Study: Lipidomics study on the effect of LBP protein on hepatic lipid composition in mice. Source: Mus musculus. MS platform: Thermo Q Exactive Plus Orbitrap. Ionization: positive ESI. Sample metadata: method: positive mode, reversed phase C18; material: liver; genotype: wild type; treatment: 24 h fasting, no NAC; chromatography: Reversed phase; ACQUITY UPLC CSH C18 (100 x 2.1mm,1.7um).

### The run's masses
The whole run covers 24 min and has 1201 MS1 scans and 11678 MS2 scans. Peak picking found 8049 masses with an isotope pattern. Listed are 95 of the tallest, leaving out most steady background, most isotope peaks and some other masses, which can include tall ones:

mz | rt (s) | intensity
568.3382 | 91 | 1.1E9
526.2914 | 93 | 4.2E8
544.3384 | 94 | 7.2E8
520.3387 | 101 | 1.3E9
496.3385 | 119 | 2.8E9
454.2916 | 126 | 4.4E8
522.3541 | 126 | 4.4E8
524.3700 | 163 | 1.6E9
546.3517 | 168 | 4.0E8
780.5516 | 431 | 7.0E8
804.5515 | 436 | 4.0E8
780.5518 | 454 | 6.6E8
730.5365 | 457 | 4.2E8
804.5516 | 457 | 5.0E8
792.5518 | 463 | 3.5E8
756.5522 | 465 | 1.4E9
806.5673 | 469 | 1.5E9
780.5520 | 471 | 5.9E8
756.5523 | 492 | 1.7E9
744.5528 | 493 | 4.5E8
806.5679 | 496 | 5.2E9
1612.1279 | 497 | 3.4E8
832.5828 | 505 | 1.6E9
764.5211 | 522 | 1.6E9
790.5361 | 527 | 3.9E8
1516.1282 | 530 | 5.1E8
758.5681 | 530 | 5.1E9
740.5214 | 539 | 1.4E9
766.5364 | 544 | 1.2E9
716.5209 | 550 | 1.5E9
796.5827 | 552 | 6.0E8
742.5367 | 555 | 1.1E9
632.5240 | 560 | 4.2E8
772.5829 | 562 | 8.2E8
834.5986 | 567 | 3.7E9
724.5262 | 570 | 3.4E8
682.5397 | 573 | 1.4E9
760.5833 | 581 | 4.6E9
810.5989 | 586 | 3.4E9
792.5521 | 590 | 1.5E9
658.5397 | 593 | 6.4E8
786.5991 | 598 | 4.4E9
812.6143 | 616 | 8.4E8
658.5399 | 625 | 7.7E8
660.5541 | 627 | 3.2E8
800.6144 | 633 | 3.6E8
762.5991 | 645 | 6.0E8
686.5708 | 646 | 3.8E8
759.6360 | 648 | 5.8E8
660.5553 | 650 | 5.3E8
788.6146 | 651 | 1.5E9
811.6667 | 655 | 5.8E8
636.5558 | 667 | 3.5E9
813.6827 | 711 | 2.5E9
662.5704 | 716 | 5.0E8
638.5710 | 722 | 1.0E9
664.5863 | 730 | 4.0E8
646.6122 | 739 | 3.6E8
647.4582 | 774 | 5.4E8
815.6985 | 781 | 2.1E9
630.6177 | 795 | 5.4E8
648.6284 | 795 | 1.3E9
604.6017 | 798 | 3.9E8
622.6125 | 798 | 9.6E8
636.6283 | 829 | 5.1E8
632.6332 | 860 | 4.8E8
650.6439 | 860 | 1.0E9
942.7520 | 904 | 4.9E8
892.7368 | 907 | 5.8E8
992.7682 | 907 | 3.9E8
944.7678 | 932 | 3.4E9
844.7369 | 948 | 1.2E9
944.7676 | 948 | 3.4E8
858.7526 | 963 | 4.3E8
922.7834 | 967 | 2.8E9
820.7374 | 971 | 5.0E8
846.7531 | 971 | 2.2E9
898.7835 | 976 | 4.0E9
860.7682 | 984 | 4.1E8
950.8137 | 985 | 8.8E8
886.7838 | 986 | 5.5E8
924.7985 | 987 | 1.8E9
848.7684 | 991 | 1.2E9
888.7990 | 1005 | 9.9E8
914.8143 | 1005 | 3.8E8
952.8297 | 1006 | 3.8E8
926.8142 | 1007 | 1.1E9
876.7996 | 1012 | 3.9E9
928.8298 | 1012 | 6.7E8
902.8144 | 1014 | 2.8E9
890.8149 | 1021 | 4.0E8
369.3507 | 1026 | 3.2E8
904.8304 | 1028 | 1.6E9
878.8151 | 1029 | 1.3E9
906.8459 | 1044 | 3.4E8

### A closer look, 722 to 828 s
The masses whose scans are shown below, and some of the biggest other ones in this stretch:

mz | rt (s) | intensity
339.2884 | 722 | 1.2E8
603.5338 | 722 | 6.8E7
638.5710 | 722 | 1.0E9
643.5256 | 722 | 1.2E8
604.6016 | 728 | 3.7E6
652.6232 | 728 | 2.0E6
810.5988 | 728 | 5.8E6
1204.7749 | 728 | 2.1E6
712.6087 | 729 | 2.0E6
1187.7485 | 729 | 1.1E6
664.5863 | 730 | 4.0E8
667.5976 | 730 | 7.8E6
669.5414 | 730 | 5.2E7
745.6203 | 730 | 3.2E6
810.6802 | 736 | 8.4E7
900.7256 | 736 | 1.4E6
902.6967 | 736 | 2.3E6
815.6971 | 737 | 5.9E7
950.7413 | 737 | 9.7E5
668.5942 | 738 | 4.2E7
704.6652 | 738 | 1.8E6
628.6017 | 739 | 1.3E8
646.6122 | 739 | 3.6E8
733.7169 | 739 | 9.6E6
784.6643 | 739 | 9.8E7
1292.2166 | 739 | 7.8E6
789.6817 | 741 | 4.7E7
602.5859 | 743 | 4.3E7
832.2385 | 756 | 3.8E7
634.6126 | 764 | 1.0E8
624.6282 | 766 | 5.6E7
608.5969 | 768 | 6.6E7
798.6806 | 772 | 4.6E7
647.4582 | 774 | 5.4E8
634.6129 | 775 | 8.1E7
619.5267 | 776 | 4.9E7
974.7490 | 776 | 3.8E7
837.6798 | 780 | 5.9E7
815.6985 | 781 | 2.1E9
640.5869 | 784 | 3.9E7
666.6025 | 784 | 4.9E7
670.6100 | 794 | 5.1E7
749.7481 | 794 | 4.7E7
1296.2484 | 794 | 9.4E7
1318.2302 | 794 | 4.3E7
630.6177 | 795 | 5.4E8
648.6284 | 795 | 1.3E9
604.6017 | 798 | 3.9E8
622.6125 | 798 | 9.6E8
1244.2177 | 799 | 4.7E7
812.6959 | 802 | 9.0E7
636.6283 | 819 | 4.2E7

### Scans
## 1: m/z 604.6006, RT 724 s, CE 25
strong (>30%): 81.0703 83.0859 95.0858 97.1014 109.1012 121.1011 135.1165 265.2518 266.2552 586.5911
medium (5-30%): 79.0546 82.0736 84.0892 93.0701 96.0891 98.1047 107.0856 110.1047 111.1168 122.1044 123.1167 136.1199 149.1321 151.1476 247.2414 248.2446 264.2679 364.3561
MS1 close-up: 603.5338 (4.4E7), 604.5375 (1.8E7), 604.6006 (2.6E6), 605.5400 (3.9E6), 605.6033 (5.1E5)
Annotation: Neutral losses: H2O to 586.5911. Formula candidates: C40H78NO2+ 0.90. If C40H78NO2+: fragment formulas: 586.5911 C40H76NO+, 264.2679 C18H34N+, 247.2414 C18H31+, 151.1476 C11H19+, 149.1321 C11H17+, 135.1165 C10H15+, 123.1167 C9H15+, 121.1011 C9H13+, 111.1168 C8H15+, 109.1012 C8H13+, 107.0856 C8H11+, 97.1014 C7H13+, 95.0858 C7H11+, 93.0701 C7H9+, 83.0859 C6H11+, 81.0703 C6H9+, 79.0546 C6H7+. The spectrum may be mixed.

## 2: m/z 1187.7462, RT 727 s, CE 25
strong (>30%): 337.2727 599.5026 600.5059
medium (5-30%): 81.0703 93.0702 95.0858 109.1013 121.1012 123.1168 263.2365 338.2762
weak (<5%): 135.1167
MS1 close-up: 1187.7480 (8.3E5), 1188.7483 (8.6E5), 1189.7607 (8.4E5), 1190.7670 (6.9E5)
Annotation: Ion C63H113O16P2+, likely [M+H]+ of C63H112O16P2; structure open. Much of the strong signal is not assigned to this ion.

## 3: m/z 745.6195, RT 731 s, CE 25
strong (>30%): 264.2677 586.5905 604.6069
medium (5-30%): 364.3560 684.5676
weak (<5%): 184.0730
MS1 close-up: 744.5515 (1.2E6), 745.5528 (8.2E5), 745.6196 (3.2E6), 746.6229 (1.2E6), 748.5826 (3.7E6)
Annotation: A weak lead: PE-Cer 40:1;O2, C42H85N2O6P, [M+H]+.
Peak formulas, by exact mass:
- m/z 684.5676 C40H79NO5P+ (loss of C2H7NO)
- m/z 586.5905 C40H76NO+
- m/z 184.0730 C5H15NO4P+

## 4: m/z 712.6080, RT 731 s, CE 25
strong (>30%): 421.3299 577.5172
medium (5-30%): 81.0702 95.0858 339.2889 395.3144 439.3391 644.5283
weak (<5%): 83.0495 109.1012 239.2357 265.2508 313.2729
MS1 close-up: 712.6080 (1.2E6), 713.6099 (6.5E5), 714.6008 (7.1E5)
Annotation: By mass alone: 95.0858 C7H11+, 81.0702 C6H9+.

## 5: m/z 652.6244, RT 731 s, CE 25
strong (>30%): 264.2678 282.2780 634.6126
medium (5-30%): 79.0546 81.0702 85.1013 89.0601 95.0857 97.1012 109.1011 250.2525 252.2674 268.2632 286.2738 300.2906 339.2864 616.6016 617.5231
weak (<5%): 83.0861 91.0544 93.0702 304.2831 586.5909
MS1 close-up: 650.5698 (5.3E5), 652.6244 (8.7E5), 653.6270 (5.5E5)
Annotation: Ion formula C41H82NO4+; adduct and structure open.
Peak formulas, by exact mass:
- m/z 634.6126 C41H80NO3+ (loss of H2O)
- m/z 616.6016 C41H78NO2+ (loss of 2 H2O)
- m/z 586.5909 C40H76NO+
- m/z 300.2906 C18H38NO2+
- m/z 286.2738 C17H36NO2+
- m/z 268.2632 C17H34NO+
- m/z 250.2525 C17H32N+
- m/z 109.1011 C8H13+
- m/z 97.1012 C7H13+
- m/z 95.0857 C7H11+
- m/z 93.0702 C7H9+
- m/z 91.0544 C7H7+
- m/z 85.1013 C6H13+
- m/z 83.0861 C6H11+
- m/z 81.0702 C6H9+
- m/z 79.0546 C6H7+

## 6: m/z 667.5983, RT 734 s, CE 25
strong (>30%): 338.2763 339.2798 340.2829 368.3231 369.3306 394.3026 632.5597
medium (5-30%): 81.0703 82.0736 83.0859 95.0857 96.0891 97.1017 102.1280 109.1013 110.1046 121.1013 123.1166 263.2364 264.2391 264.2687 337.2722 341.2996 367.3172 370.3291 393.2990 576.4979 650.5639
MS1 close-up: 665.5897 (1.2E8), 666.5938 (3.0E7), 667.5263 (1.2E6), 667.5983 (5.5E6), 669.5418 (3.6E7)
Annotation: Best ion formula, uncertain: C40H79N2O5+. Another ion of the same compound would help confirm this.

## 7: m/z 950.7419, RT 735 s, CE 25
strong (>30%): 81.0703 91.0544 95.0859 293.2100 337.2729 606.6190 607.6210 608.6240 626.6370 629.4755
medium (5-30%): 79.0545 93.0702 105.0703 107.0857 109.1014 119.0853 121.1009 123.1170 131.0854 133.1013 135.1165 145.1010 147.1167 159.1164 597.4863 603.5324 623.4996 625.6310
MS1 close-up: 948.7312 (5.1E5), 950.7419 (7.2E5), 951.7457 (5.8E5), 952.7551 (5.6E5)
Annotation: Best ion formula, uncertain: C57H101NNaO8+. Another ion of the same compound would help confirm this.
Peak formulas, by exact mass:
- m/z 629.4755 C37H66NaO6+
- m/z 625.6310 C44H81O+
- m/z 623.4996 C39H68NaO4+
- m/z 607.6210 C44H79+
- m/z 606.6190 C40H80NO2+
- m/z 603.5324 C37H72NaO4+
- m/z 293.2100 C16H30NaO3+
- m/z 159.1164 C12H15+
- m/z 147.1167 C11H15+
- m/z 145.1010 C11H13+
- m/z 135.1165 C10H15+
- m/z 133.1013 C10H13+
- m/z 131.0854 C10H11+
- m/z 123.1170 C9H15+
- m/z 121.1009 C9H13+
- m/z 119.0853 C9H11+
- m/z 109.1014 C8H13+
- m/z 107.0857 C8H11+
- m/z 105.0703 C8H9+
- m/z 95.0859 C7H11+
- m/z 93.0702 C7H9+
- m/z 91.0544 C7H7+
- m/z 81.0703 C6H9+
- m/z 79.0545 C6H7+

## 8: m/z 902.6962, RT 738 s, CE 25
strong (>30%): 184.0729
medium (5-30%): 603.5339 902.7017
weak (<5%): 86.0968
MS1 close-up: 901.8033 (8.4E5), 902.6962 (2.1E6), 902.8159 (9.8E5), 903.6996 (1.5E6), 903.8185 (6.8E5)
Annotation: Probably PC O-46:7, C54H96NO7P, as [M+H]+.
Peak formulas, by exact mass:
- m/z 902.7017 C54H97NO7P+ (precursor)
- m/z 603.5339 C39H71O4+
- m/z 184.0729 C5H15NO4P+
- m/z 86.0968 C5H12N+

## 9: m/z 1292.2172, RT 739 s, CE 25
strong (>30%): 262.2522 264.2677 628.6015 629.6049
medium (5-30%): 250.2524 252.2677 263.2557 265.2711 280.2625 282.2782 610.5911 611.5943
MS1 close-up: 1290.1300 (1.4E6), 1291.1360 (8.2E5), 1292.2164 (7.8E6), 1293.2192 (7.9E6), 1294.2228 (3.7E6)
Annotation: Best ion formula, uncertain: C84H159N2O6+. Another ion of the same compound would help confirm this.

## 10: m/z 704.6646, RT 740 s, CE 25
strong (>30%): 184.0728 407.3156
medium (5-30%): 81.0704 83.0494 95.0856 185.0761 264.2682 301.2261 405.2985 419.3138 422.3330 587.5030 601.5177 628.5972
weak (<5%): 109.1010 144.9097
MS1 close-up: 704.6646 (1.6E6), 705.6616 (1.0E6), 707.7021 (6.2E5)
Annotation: By mass alone: 95.0856 C7H11+, 83.0494 C5H7O+, 81.0704 C6H9+. Formula candidates: C47H87NNaO+ 0.30.

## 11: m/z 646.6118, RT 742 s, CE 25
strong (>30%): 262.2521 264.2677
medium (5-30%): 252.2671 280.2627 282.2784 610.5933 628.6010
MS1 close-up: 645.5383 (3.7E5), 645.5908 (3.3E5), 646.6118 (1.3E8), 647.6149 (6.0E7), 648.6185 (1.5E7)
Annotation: Level 3: Cer 42:3;O2 | C42H79NO3 | [M+H]+.
Peak formulas, by exact mass:
- m/z 628.6010 C42H78NO2+ (loss of H2O)
- m/z 610.5933 C42H76NO+ (loss of 2 H2O)
- m/z 282.2784 C18H36NO+
- m/z 280.2627 C18H34NO+

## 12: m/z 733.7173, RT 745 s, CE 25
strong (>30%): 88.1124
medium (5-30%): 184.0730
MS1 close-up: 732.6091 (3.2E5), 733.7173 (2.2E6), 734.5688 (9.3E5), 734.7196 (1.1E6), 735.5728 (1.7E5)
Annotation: By mass alone: 88.1124 C5H14N+. Formula candidates: C47H93N2O3+ 0.58. If right, neutral C47H92N2O3, [M+H]+.

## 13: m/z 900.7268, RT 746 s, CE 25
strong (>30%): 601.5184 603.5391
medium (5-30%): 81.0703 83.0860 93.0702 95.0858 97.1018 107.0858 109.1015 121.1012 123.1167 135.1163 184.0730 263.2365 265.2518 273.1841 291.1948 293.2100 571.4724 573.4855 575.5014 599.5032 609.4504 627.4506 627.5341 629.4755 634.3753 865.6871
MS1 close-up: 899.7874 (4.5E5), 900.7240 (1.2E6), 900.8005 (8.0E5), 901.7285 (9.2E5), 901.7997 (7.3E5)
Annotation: By mass alone: 135.1163 C10H15+, 123.1167 C9H15+, 121.1012 C9H13+, 109.1015 C8H13+, 107.0858 C8H11+, 97.1018 C7H13+, 95.0858 C7H11+, 93.0702 C7H9+, 83.0860 C6H11+, 81.0703 C6H9+.

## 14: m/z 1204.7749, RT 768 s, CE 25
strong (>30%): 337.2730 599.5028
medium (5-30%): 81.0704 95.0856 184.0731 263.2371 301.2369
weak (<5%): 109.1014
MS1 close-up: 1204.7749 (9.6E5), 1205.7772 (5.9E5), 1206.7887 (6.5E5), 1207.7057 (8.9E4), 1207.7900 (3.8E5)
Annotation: This mass peaks at the same time as that of scan 2, and together they fit one molecule, C63H112O16P2, as [M+H]+ there and [M+NH4]+ here. Without that clue: By mass alone: 95.0856 C7H11+, 81.0704 C6H9+.

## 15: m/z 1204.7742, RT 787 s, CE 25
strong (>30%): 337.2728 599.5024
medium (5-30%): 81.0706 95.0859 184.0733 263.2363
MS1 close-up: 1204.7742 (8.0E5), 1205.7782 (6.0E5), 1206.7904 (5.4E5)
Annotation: This mass peaks at the same time as that of scan 2, and together they fit one molecule, C63H112O16P2, as [M+H]+ there and [M+NH4]+ here. From this scan alone: By mass alone: 95.0859 C7H11+, 81.0706 C6H9+.

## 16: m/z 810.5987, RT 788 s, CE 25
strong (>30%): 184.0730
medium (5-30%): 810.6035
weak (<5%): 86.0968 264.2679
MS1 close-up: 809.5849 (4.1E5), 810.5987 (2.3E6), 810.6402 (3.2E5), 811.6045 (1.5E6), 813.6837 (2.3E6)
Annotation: Fragments are those of a phosphatidylcholine. Mass fits PC 38:4, C46H84NO8P, as [M+H]+. Sum composition; the individual chains are not resolved.
Peak formulas, by exact mass:
- m/z 810.6035 C46H85NO8P+ (precursor)
- m/z 264.2679 C18H34N+
- m/z 184.0730 C5H15NO4P+
- m/z 86.0968 C5H12N+

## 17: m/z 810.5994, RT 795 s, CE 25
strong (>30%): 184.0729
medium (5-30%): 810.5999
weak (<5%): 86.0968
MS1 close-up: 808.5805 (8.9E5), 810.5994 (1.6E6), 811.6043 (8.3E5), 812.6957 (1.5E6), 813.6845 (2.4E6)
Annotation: Lipid: PC 38:4 (C46H84NO8P, [M+H]+). Only the total of carbons and double bonds is known.
Peak formulas, by exact mass:
- m/z 810.5999 C46H85NO8P+ (precursor)
- m/z 184.0729 C5H15NO4P+
- m/z 86.0968 C5H12N+

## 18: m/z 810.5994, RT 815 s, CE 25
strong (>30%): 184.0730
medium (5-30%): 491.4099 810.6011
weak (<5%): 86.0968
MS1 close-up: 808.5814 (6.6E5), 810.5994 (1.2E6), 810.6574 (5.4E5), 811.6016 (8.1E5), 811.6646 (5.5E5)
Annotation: phosphatidylcholine; PC 38:4; C46H84NO8P; [M+H]+. Sum composition; the individual chains are not resolved.
Peak formulas, by exact mass:
- m/z 810.6011 C46H85NO8P+ (precursor)
- m/z 491.4099 C31H55O4+
- m/z 184.0730 C5H15NO4P+
- m/z 86.0968 C5H12N+

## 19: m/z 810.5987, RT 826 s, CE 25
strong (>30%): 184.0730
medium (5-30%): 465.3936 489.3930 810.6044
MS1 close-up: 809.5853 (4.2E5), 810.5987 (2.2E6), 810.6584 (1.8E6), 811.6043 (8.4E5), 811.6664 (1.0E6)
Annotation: [M+H]+ of PC 38:4, C46H84NO8P (rule-based lipid annotation).
Peak formulas, by exact mass:
- m/z 810.6044 C46H85NO8P+ (precursor)
- m/z 489.3930 C31H53O4+
- m/z 465.3936 C29H53O4+
- m/z 184.0730 C5H15NO4P+

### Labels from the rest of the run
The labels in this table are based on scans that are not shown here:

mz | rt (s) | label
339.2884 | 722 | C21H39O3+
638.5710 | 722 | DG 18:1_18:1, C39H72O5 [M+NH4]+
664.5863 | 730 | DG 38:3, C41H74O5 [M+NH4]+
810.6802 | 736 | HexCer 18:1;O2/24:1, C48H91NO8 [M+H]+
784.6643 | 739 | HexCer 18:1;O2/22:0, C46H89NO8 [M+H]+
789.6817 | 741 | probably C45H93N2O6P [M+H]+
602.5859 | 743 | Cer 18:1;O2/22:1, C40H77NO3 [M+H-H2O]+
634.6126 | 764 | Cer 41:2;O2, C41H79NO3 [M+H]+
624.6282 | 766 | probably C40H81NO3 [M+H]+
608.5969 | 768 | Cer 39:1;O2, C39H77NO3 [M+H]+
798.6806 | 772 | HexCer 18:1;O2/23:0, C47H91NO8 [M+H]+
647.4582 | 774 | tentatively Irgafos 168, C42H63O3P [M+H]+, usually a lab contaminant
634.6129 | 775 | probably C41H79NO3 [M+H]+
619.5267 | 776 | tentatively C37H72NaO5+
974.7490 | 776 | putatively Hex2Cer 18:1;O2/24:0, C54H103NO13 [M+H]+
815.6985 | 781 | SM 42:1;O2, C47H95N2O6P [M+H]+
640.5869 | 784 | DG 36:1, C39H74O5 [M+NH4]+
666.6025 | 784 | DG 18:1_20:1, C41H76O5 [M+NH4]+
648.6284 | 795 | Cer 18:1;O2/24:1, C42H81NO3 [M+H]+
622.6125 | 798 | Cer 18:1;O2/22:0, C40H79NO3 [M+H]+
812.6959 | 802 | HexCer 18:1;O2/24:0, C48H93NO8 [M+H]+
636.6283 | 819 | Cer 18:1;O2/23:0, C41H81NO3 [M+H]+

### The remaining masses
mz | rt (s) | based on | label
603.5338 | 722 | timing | probably [M+H-H2O]+ of the molecule that gives 638.5710 (DG 18:1_18:1)
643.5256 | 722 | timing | probably [M+Na]+ of the molecule that gives 638.5710 (DG 18:1_18:1)
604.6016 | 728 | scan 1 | unknown
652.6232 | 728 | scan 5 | C41H82NO4+
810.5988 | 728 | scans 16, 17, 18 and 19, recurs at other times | PC 38:4, C46H84NO8P [M+H]+ (perhaps background, or a peak's tail)
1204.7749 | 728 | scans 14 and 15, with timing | probably [M+NH4]+ of the molecule that gives 1187.7485 (C63H112O16P2)
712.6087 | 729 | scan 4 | unknown
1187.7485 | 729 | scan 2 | probably C63H112O16P2 [M+H]+ (the spectrum may be mixed)
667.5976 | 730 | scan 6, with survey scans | probably an isotope peak of 664.5863, and not the ion that its scan alone suggests
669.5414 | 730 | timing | probably [M+Na]+ of the molecule that gives 664.5863 (DG 38:3)
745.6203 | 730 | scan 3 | tentatively PE-Cer 40:1;O2, C42H85N2O6P [M+H]+
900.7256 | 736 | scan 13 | unknown
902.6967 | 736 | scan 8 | likely PC O-46:7, C54H96NO7P [M+H]+
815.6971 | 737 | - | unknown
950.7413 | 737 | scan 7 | tentatively C57H101NNaO8+
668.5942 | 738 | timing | probably [M+Na]+ of the molecule that gives 646.6122 (Cer 42:3;O2)
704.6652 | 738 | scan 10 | unknown
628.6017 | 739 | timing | probably [M+H-H2O]+ of the molecule that gives 646.6122 (Cer 42:3;O2)
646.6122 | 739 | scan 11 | Cer 42:3;O2, C42H79NO3 [M+H]+
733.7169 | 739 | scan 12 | unknown
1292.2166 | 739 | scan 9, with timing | probably [2M+H]+ of the molecule that gives 646.6122 (Cer 42:3;O2)
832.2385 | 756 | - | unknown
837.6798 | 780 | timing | probably [M+Na]+ of the molecule that gives 815.6985 (SM 42:1;O2)
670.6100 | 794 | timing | probably [M+Na]+ of the molecule that gives 648.6284 (Cer 18:1;O2/24:1)
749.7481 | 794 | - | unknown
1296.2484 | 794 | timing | probably [2M+H]+ of the molecule that gives 648.6284 (Cer 18:1;O2/24:1)
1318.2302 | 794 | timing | probably [2M+Na]+ of the molecule that gives 648.6284 (Cer 18:1;O2/24:1)
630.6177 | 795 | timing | probably [M+H-H2O]+ of the molecule that gives 648.6284 (Cer 18:1;O2/24:1)
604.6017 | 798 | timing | probably [M+H-H2O]+ of the molecule that gives 622.6125 (Cer 18:1;O2/22:0)
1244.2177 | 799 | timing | probably [2M+H]+ of the molecule that gives 622.6125 (Cer 18:1;O2/22:0)

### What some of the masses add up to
- At 722 s, 3 masses probably come from one molecule, DG 18:1_18:1 (C39H72O5): 638.5710 [M+NH4]+, 643.5256 [M+Na]+ and 603.5338 [M+H-H2O]+.
- At 729 s, 2 masses probably come from one molecule, C63H112O16P2: 1187.7485 [M+H]+ and 1204.7749 [M+NH4]+.
- At 730 s, 2 masses probably come from one molecule, DG 38:3 (C41H74O5): 664.5863 [M+NH4]+ and 669.5414 [M+Na]+.
- At 739 s, 4 masses probably come from one molecule, Cer 42:3;O2 (C42H79NO3): 646.6122 [M+H]+, 668.5942 [M+Na]+, 628.6017 [M+H-H2O]+ and 1292.2166 [2M+H]+.
- At 781 s, 2 masses probably come from one molecule, SM 42:1;O2 (C47H95N2O6P): 815.6985 [M+H]+ and 837.6798 [M+Na]+.
- At 795 s, 5 masses probably come from one molecule, Cer 18:1;O2/24:1 (C42H81NO3): 648.6284 [M+H]+, 670.6100 [M+Na]+, 630.6177 [M+H-H2O]+, 1296.2484 [2M+H]+ and 1318.2302 [2M+Na]+.
- At 798 s, 3 masses probably come from one molecule, Cer 18:1;O2/22:0 (C40H79NO3): 622.6125 [M+H]+, 604.6017 [M+H-H2O]+ and 1244.2177 [2M+H]+.